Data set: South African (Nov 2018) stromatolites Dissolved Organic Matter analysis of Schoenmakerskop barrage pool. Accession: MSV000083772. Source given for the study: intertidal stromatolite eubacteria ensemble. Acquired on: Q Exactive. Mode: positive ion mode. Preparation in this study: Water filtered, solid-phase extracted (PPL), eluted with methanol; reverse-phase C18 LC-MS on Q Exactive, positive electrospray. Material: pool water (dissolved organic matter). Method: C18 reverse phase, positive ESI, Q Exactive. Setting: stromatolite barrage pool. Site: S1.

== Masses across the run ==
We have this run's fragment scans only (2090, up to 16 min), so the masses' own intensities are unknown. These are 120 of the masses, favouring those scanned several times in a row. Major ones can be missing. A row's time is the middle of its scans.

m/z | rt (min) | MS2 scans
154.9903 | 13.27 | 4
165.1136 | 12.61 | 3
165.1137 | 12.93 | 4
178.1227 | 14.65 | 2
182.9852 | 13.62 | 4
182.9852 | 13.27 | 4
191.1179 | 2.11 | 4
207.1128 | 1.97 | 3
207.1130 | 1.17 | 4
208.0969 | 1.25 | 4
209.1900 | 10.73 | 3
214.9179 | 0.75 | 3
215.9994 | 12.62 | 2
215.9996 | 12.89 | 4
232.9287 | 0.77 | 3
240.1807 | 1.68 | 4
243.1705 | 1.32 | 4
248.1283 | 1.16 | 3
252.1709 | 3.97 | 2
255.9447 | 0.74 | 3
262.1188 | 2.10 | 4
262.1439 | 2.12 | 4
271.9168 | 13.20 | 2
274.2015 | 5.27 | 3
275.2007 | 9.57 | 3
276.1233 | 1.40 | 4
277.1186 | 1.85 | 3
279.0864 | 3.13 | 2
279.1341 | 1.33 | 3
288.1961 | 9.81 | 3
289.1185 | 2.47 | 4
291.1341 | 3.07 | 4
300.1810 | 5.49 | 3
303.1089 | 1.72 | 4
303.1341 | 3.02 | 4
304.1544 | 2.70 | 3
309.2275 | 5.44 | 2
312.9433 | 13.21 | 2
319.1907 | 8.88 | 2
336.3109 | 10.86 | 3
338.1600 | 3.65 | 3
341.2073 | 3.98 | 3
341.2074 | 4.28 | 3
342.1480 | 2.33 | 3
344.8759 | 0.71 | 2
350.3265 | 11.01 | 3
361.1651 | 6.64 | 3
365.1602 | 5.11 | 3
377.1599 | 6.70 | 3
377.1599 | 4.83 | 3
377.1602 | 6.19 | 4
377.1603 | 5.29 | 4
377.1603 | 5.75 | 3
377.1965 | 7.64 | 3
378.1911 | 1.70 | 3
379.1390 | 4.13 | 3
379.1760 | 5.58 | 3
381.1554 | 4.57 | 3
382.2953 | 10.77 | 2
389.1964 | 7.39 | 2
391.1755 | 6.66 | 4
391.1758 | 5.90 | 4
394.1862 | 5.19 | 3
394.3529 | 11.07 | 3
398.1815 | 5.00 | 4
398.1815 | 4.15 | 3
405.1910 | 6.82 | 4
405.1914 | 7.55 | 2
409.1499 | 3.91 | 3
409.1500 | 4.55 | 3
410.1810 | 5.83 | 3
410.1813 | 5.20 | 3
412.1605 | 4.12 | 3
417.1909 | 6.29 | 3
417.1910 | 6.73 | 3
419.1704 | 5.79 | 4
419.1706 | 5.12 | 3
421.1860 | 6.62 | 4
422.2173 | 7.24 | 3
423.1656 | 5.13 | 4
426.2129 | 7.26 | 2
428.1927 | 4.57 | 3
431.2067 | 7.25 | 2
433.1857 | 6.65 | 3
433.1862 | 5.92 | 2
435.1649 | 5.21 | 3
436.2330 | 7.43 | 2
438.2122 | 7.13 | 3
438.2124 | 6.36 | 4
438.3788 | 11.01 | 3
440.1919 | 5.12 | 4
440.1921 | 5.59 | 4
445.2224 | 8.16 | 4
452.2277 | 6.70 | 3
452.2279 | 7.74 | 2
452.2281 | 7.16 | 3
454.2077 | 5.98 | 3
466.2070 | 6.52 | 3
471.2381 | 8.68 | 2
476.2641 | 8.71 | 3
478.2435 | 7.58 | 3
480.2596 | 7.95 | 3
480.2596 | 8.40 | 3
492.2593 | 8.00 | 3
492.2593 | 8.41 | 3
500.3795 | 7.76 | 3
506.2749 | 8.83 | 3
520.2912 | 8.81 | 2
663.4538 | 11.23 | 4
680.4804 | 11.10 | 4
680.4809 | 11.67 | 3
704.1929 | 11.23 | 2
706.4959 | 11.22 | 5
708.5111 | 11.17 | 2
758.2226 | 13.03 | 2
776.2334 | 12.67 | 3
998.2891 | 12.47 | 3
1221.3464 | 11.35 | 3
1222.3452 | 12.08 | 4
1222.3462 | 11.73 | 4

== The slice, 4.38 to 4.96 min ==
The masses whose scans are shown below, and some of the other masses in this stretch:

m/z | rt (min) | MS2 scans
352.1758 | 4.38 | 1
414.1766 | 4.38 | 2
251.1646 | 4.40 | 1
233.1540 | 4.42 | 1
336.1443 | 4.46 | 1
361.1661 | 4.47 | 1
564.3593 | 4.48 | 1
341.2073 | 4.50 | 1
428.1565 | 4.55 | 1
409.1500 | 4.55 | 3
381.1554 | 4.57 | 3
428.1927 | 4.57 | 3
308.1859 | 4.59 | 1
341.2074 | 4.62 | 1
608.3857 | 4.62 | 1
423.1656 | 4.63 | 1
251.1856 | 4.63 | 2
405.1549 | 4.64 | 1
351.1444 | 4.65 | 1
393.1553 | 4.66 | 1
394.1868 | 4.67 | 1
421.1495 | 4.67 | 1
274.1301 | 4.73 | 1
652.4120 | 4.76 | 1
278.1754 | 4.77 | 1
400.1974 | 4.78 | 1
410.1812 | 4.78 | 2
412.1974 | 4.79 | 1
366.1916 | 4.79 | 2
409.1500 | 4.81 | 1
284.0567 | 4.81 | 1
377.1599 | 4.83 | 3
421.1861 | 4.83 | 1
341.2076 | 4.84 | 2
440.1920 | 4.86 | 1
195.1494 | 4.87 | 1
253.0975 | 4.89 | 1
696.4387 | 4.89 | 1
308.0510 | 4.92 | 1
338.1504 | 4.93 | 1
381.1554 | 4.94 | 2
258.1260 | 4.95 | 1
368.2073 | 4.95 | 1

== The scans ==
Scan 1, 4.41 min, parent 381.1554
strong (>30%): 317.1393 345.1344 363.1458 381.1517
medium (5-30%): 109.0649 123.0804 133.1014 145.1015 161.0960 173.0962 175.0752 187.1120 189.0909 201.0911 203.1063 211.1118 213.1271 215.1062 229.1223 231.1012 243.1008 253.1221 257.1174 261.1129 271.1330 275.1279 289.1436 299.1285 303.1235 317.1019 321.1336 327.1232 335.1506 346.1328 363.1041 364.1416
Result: Losses from the precursor: H2O to 363.1458, 2 H2O to 345.1344, CH2O2 to 335.1506, CH2O2 + H2O to 317.1393. Low-mass fragments fit 145.1015 C11H13+, 133.1014 C10H13+, 123.0804 C8H11O+, 109.0649 C7H9O+. Formula candidates: C20H21N4O4+ 0.11; C20H29O3S2+ 0.09. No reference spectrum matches.

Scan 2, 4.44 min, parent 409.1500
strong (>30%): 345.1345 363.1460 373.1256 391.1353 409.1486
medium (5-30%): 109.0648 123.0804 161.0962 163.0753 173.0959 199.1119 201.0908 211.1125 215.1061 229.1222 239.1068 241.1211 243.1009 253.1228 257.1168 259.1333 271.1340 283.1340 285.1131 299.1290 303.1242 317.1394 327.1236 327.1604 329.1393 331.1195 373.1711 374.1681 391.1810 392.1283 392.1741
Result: Likely formula C20H24O9 ([M+H]+, ion C20H25O9+).

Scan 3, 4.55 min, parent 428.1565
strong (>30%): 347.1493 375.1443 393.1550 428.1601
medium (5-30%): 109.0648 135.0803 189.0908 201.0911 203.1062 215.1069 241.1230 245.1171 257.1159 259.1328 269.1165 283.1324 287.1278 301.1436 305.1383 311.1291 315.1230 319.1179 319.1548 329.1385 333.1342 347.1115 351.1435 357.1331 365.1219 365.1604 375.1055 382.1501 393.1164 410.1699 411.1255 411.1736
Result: Losses from the precursor: CH2O2 to 382.1501. Low-mass fragments fit 135.0803 C9H11O+, 109.0648 C7H9O+. No formula scored well. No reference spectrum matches.

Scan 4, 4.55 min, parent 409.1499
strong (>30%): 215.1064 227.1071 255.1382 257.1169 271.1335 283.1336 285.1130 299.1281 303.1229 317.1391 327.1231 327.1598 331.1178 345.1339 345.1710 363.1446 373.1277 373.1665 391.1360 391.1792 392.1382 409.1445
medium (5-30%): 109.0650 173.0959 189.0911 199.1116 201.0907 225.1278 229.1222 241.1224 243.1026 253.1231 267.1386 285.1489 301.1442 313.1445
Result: Losses from the precursor: 2 H2O to 373.1277, CH2O2 to 363.1446, CH2O2 + H2O to 345.1339. Low-mass fragments fit 109.0650 C7H9O+. No formula scored well. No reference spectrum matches.

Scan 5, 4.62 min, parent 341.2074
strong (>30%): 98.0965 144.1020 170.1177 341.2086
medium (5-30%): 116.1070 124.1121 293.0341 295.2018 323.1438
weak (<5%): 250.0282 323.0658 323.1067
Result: [M+H]+ of C17H28N2O5: Perindoprilat, CCCC(NC(C)C(=O)N1C(C(=O)O)CC2CCCCC21)C(=O)O, or an isomer much like it. Confidence 0.95. Likely class: Carboxylic acids and derivatives.
Annotated peaks:
- 98.0965: C6H12N+
- 116.1070: C6H14NO+
- 124.1121: C8H14N+
- 144.1020: C7H14NO2+
- 170.1177: C9H16NO2+
- 295.2018: C16H27N2O3+ (loss of CH2O2)
- 341.2086: precursor

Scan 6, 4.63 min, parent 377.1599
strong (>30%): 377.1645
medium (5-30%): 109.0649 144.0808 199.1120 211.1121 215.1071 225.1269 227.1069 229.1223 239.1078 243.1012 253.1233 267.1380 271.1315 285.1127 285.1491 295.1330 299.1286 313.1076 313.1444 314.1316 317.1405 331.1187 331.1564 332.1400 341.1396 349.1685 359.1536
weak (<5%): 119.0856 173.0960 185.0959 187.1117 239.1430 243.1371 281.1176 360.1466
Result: Losses from the precursor: 2 H2O to 341.1396, C2H6O to 331.1187, CH2O2 + H2O to 313.1444, C6H10O5 to 215.1071. Low-mass fragments fit 144.0808 C10H10N+, 119.0856 C9H11+, 109.0649 C7H9O+. No formula scored well. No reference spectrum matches.

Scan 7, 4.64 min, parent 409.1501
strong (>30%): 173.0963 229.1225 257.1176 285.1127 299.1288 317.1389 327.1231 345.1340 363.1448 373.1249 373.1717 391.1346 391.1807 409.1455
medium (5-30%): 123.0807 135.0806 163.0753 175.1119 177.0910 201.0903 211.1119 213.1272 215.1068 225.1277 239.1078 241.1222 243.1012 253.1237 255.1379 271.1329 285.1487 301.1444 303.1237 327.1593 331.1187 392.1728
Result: Losses from the precursor: CH2O2 to 363.1448, CH2O2 + H2O to 345.1340. Low-mass fragments fit 135.0806 C9H11O+, 123.0807 C8H11O+. No formula scored well. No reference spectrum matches.

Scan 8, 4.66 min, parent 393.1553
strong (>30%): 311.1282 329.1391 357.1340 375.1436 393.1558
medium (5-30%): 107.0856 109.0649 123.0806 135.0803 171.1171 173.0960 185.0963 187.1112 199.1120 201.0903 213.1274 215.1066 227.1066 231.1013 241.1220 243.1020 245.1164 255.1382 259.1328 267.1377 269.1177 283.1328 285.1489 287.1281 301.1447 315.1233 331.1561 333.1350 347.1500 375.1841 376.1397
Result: Likely formula C20H24O8 ([M+H]+, ion C20H25O8+). Confidence 0.85.
Annotated peaks:
- 107.0856: C8H11+
- 109.0649: C7H9O+
- 123.0806: C8H11O+
- 135.0803: C9H11O+
- 171.1171: C13H15+
- 173.0960: C12H13O+
- 185.0963: C13H13O+
- 187.1112: C13H15O+
- 199.1120: C14H15O+
- 201.0903: C13H13O2+
- 213.1274: C15H17O+
- 215.1066: C14H15O2+
- 227.1066: C15H15O2+
- 231.1013: C14H15O3+
- 241.1220: C16H17O2+
- 243.1020: C15H15O3+
- 245.1164: C15H17O3+
- 255.1382: C17H19O2+
- 259.1328: C16H19O3+
- 267.1377: C18H19O2+
- 269.1177: C17H17O3+
- 283.1328: C18H19O3+
- 285.1489: C18H21O3+
- 287.1281: C17H19O4+
- 311.1282: C19H19O4+
- 315.1233: C18H19O5+ (loss of C2H6O3)
- 329.1391: C19H21O5+ (loss of CH2O2 + H2O)
- 347.1500: C19H23O6+ (loss of CH2O2)
- 357.1340: C20H21O6+ (loss of 2 H2O)
- 375.1436: C20H23O7+ (loss of H2O)
- 393.1558: precursor

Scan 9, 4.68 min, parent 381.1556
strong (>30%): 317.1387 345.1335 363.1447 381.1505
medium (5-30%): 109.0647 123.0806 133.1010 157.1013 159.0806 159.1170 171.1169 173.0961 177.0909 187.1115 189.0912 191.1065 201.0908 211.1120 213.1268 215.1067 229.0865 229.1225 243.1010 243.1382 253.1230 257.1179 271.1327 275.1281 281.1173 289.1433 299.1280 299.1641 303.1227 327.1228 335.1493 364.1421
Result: Losses from the precursor: H2O to 363.1447, 2 H2O to 345.1335, CH2O2 to 335.1493, CH2O2 + H2O to 317.1387. Formula candidates: C19H25O8+ 0.64; C20H21N4O4+ 0.27. Top candidate: [M+H]+ of C19H24O8. Assuming C19H25O8+: assigned ions: 363.1447 C19H23O7+, 345.1335 C19H21O6+, 335.1493 C18H23O6+, 327.1228 C19H19O5+, 317.1387 C18H21O5+, 303.1227 C17H19O5+, 299.1280 C18H19O4+, 289.1433 C17H21O4+, 281.1173 C18H17O3+, 275.1281 C16H19O4+, 271.1327 C17H19O3+, 257.1179 C16H17O3+, 253.1230 C17H17O2+, 243.1382 C16H19O2+, 243.1010 C15H15O3+, 229.1225 C15H17O2+, 229.0865 C14H13O3+, 215.1067 C14H15O2+, 213.1268 C15H17O+, 211.1120 C15H15O+, 201.0908 C13H13O2+, 191.1065 C12H15O2+, 189.0912 C12H13O2+, 187.1115 C13H15O+, 177.0909 C11H13O2+, 173.0961 C12H13O+, 171.1169 C13H15+, 159.1170 C12H15+, 159.0806 C11H11O+, 157.1013 C12H13+, 133.1010 C10H13+, 123.0806 C8H11O+, 109.0647 C7H9O+. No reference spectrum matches. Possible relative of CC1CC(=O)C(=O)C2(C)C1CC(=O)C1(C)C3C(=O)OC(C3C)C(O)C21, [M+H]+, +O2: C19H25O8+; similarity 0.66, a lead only.

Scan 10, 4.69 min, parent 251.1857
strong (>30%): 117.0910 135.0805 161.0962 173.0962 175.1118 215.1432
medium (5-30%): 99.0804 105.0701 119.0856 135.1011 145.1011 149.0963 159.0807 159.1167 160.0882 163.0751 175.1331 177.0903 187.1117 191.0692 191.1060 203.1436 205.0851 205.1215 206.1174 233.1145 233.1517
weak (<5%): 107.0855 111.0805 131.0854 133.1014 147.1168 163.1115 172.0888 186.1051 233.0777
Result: Low-mass fragments fit 135.1011 C6H15O3+, 117.0910 C6H13O2+. No formula scored well. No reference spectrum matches.

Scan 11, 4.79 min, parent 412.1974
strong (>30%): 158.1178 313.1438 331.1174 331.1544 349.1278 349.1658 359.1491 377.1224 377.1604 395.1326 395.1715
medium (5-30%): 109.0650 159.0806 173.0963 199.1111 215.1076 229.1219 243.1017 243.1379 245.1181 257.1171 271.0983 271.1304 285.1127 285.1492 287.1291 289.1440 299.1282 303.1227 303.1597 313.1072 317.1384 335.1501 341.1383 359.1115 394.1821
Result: The ion is C20H30NO8+. Confidence 1.00.
Annotated peaks:
- 109.0650: C7H9O+
- 158.1178: C8H16NO2+
- 159.0806: C11H11O+
- 173.0963: C12H13O+
- 199.1111: C14H15O+
- 215.1076: C14H15O2+
- 229.1219: C15H17O2+
- 243.1379: C16H19O2+
- 245.1181: C15H17O3+
- 285.1127: C17H17O4+
- 285.1492: C18H21O3+
- 289.1440: C17H21O4+
- 299.1282: C18H19O4+
- 303.1227: C17H19O5+
- 303.1597: C18H23O4+
- 313.1072: C18H17O5+
- 313.1438: C19H21O4+
- 317.1384: C18H21O5+
- 331.1174: C18H19O6+
- 331.1544: C19H23O5+
- 335.1501: C18H23O6+ (loss of C2H7NO2)
- 341.1383: C20H21O5+
- 349.1278: C18H21O7+
- 349.1658: C19H25O6+ (loss of CH5NO2)
- 359.1491: C20H23O6+ (loss of 2 H2O + NH3)
- 377.1604: C20H25O7+ (loss of H2O + NH3)
- 395.1715: C20H27O8+ (loss of NH3)

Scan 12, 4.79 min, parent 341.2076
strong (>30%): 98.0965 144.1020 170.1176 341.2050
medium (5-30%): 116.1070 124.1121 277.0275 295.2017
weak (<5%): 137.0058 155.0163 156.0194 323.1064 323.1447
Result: [M+H]+ of C17H28N2O5: Perindoprilat, CCCC(NC(C)C(=O)N1C(C(=O)O)CC2CCCCC21)C(=O)O, or an isomer much like it. Confidence 0.96. Likely class: Carboxylic acids and derivatives.
Annotated peaks:
- 98.0965: C6H12N+
- 116.1070: C6H14NO+
- 124.1121: C8H14N+
- 144.1020: C7H14NO2+
- 170.1176: C9H16NO2+
- 295.2017: C16H27N2O3+ (loss of CH2O2)
- 341.2050: precursor

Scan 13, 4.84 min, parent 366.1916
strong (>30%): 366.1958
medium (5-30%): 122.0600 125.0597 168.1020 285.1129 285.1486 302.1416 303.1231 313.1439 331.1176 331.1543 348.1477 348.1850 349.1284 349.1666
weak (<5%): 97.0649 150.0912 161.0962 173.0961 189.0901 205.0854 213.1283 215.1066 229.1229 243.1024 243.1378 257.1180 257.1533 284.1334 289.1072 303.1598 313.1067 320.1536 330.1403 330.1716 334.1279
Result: Losses from the precursor: H2O + NH3 to 331.1543. Low-mass fragments fit 168.1020 C9H14NO2+, 150.0912 C9H12NO+, 125.0597 C7H9O2+, 122.0600 C7H8NO+, 97.0649 C6H9O+. No formula scored well. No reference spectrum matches.

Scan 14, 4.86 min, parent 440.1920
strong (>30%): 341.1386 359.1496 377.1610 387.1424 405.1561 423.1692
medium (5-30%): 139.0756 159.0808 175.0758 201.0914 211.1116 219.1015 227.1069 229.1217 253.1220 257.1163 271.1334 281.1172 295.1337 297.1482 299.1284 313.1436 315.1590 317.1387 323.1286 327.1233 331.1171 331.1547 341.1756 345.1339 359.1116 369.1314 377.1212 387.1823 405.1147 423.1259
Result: Likely formula C21H26O9 ([M+NH4]+, ion C21H30NO9+). Confidence 0.93.
Annotated peaks:
- 139.0756: C8H11O2+
- 159.0808: C11H11O+
- 175.0758: C11H11O2+
- 201.0914: C13H13O2+
- 211.1116: C15H15O+
- 219.1015: C13H15O3+
- 227.1069: C15H15O2+
- 229.1217: C15H17O2+
- 257.1163: C16H17O3+
- 271.1334: C17H19O3+
- 281.1172: C18H17O3+
- 295.1337: C19H19O3+
- 297.1482: C19H21O3+
- 299.1284: C18H19O4+
- 313.1436: C19H21O4+
- 315.1590: C19H23O4+
- 317.1387: C18H21O5+
- 323.1286: C20H19O4+
- 327.1233: C19H19O5+
- 331.1171: C18H19O6+
- 331.1547: C19H23O5+
- 341.1386: C20H21O5+
- 345.1339: C19H21O6+
- 359.1116: C19H19O7+
- 359.1496: C20H23O6+

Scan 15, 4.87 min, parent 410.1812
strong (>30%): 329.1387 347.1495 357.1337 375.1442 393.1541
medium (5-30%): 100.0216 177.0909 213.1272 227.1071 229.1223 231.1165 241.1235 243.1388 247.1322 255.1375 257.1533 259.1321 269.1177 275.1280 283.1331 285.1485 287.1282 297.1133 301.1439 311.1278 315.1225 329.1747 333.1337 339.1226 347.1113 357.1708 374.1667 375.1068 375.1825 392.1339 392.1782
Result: Likely formula C20H24O8 ([M+NH4]+, ion C20H28NO8+). Confidence 0.95.
Annotated peaks:
- 177.0909: C11H13O2+
- 213.1272: C15H17O+
- 227.1071: C15H15O2+
- 229.1223: C15H17O2+
- 231.1165: C18H15+
- 243.1388: C16H19O2+
- 247.1322: C15H19O3+
- 255.1375: C17H19O2+
- 257.1533: C17H21O2+
- 259.1321: C16H19O3+
- 269.1177: C17H17O3+
- 275.1280: C16H19O4+
- 283.1331: C18H19O3+
- 285.1485: C18H21O3+
- 287.1282: C17H19O4+
- 301.1439: C18H21O4+
- 311.1278: C19H19O4+
- 315.1225: C18H19O5+
- 329.1387: C19H21O5+
- 333.1337: C18H21O6+ (loss of C2H7NO2)
- 339.1226: C20H19O5+
- 347.1495: C19H23O6+ (loss of CH5NO2)
- 357.1337: C20H21O6+ (loss of 2 H2O + NH3)
- 375.1442: C20H23O7+ (loss of H2O + NH3)
- 393.1541: C20H25O8+ (loss of NH3)

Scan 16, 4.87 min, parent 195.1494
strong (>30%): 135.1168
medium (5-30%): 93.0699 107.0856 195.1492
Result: The ion is C11H19N2O+. Confidence 1.00.
Annotated peaks:
- 93.0699: C7H9+
- 107.0856: C8H11+ (loss of C3H8N2O)
- 135.1168: C10H15+ (loss of CH4N2O)
- 195.1492: precursor

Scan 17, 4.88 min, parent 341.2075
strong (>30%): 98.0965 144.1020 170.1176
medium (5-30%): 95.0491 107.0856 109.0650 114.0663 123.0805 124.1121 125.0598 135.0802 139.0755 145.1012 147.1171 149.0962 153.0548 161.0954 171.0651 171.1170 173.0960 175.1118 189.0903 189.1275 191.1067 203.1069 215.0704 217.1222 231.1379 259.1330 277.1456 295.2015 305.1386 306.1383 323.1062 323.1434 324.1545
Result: Losses from the precursor: CH2O2 to 295.2015. Formula candidates: C17H29N2O5+ 0.79. Top candidate: [M+H]+ of C17H28N2O5. Assuming C17H29N2O5+: fragment formulas: 295.2015 C16H27N2O3+, 259.1330 C16H19O3+, 231.1379 C15H19O2+, 217.1222 C14H17O2+, 191.1067 C12H15O2+, 189.1275 C13H17O+, 175.1118 C12H15O+, 173.0960 C12H13O+, 171.1170 C13H15+, 171.0651 C8H11O4+, 170.1176 C9H16NO2+, 161.0954 C11H13O+, 153.0548 C8H9O3+, 149.0962 C10H13O+, 147.1171 C11H15+, 145.1012 C11H13+, 144.1020 C7H14NO2+, 139.0755 C8H11O2+, 135.0802 C9H11O+, 125.0598 C7H9O2+, 124.1121 C8H14N+, 123.0805 C8H11O+, 109.0650 C7H9O+, 107.0856 C8H11+, 98.0965 C6H12N+, 95.0491 C6H7O+. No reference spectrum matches.

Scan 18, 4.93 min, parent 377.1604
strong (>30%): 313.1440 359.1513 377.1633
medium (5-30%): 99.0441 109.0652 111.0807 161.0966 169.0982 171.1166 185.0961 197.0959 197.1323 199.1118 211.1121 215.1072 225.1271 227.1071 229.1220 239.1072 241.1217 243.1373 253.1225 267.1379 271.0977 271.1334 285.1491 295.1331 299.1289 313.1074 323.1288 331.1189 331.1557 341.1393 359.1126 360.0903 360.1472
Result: Losses from the precursor: 2 H2O to 341.1393, CH2O2 to 331.1557, CH2O2 + H2O to 313.1440, C6H12O6 to 197.0959. Low-mass fragments fit 171.1166 C13H15+, 111.0807 C7H11O+, 109.0652 C7H9O+, 99.0441 C5H7O2+. No formula scored well. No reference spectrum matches.

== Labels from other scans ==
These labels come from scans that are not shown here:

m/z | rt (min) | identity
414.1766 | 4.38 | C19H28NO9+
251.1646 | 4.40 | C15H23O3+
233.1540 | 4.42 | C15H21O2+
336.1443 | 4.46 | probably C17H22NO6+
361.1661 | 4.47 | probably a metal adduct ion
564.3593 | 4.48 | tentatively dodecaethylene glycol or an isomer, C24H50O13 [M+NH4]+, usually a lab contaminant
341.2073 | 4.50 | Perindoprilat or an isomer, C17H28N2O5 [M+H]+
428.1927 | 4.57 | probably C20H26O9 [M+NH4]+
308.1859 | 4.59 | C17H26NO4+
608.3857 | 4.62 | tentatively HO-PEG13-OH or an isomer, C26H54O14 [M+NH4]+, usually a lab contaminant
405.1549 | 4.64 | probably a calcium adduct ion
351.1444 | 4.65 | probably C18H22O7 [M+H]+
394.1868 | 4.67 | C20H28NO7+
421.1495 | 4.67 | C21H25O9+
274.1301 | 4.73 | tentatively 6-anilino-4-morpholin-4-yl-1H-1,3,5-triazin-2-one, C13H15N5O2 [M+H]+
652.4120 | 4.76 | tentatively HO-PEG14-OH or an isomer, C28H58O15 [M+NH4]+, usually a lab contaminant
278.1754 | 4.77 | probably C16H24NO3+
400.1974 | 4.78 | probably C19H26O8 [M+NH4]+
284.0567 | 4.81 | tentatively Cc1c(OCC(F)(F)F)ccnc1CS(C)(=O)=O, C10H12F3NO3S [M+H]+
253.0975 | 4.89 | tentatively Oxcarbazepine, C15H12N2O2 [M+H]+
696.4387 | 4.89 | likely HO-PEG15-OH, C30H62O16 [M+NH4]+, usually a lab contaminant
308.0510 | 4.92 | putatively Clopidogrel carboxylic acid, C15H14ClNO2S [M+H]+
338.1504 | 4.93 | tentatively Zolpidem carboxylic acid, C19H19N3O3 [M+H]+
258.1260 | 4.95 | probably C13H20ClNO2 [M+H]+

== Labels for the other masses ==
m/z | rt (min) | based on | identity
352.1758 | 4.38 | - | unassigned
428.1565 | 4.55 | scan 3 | unassigned
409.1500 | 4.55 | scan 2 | probably C20H24O9 [M+H]+
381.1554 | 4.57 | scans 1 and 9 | unassigned
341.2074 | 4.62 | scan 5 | Perindoprilat or an isomer, C17H28N2O5 [M+H]+
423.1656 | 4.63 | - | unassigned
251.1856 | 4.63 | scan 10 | unassigned
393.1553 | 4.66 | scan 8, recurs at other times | probably C20H24O8 [M+H]+ (perhaps background, or a peak's tail)
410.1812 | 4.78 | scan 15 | probably C20H24O8 [M+NH4]+
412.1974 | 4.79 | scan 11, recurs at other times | C20H30NO8+ (perhaps background, or a peak's tail)
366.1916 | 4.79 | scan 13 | unassigned
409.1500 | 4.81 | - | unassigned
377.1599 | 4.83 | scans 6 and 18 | unassigned
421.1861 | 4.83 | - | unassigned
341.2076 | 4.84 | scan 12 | Perindoprilat or an isomer, C17H28N2O5 [M+H]+
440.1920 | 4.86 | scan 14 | probably C21H26O9 [M+NH4]+
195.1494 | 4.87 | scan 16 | C11H19N2O+
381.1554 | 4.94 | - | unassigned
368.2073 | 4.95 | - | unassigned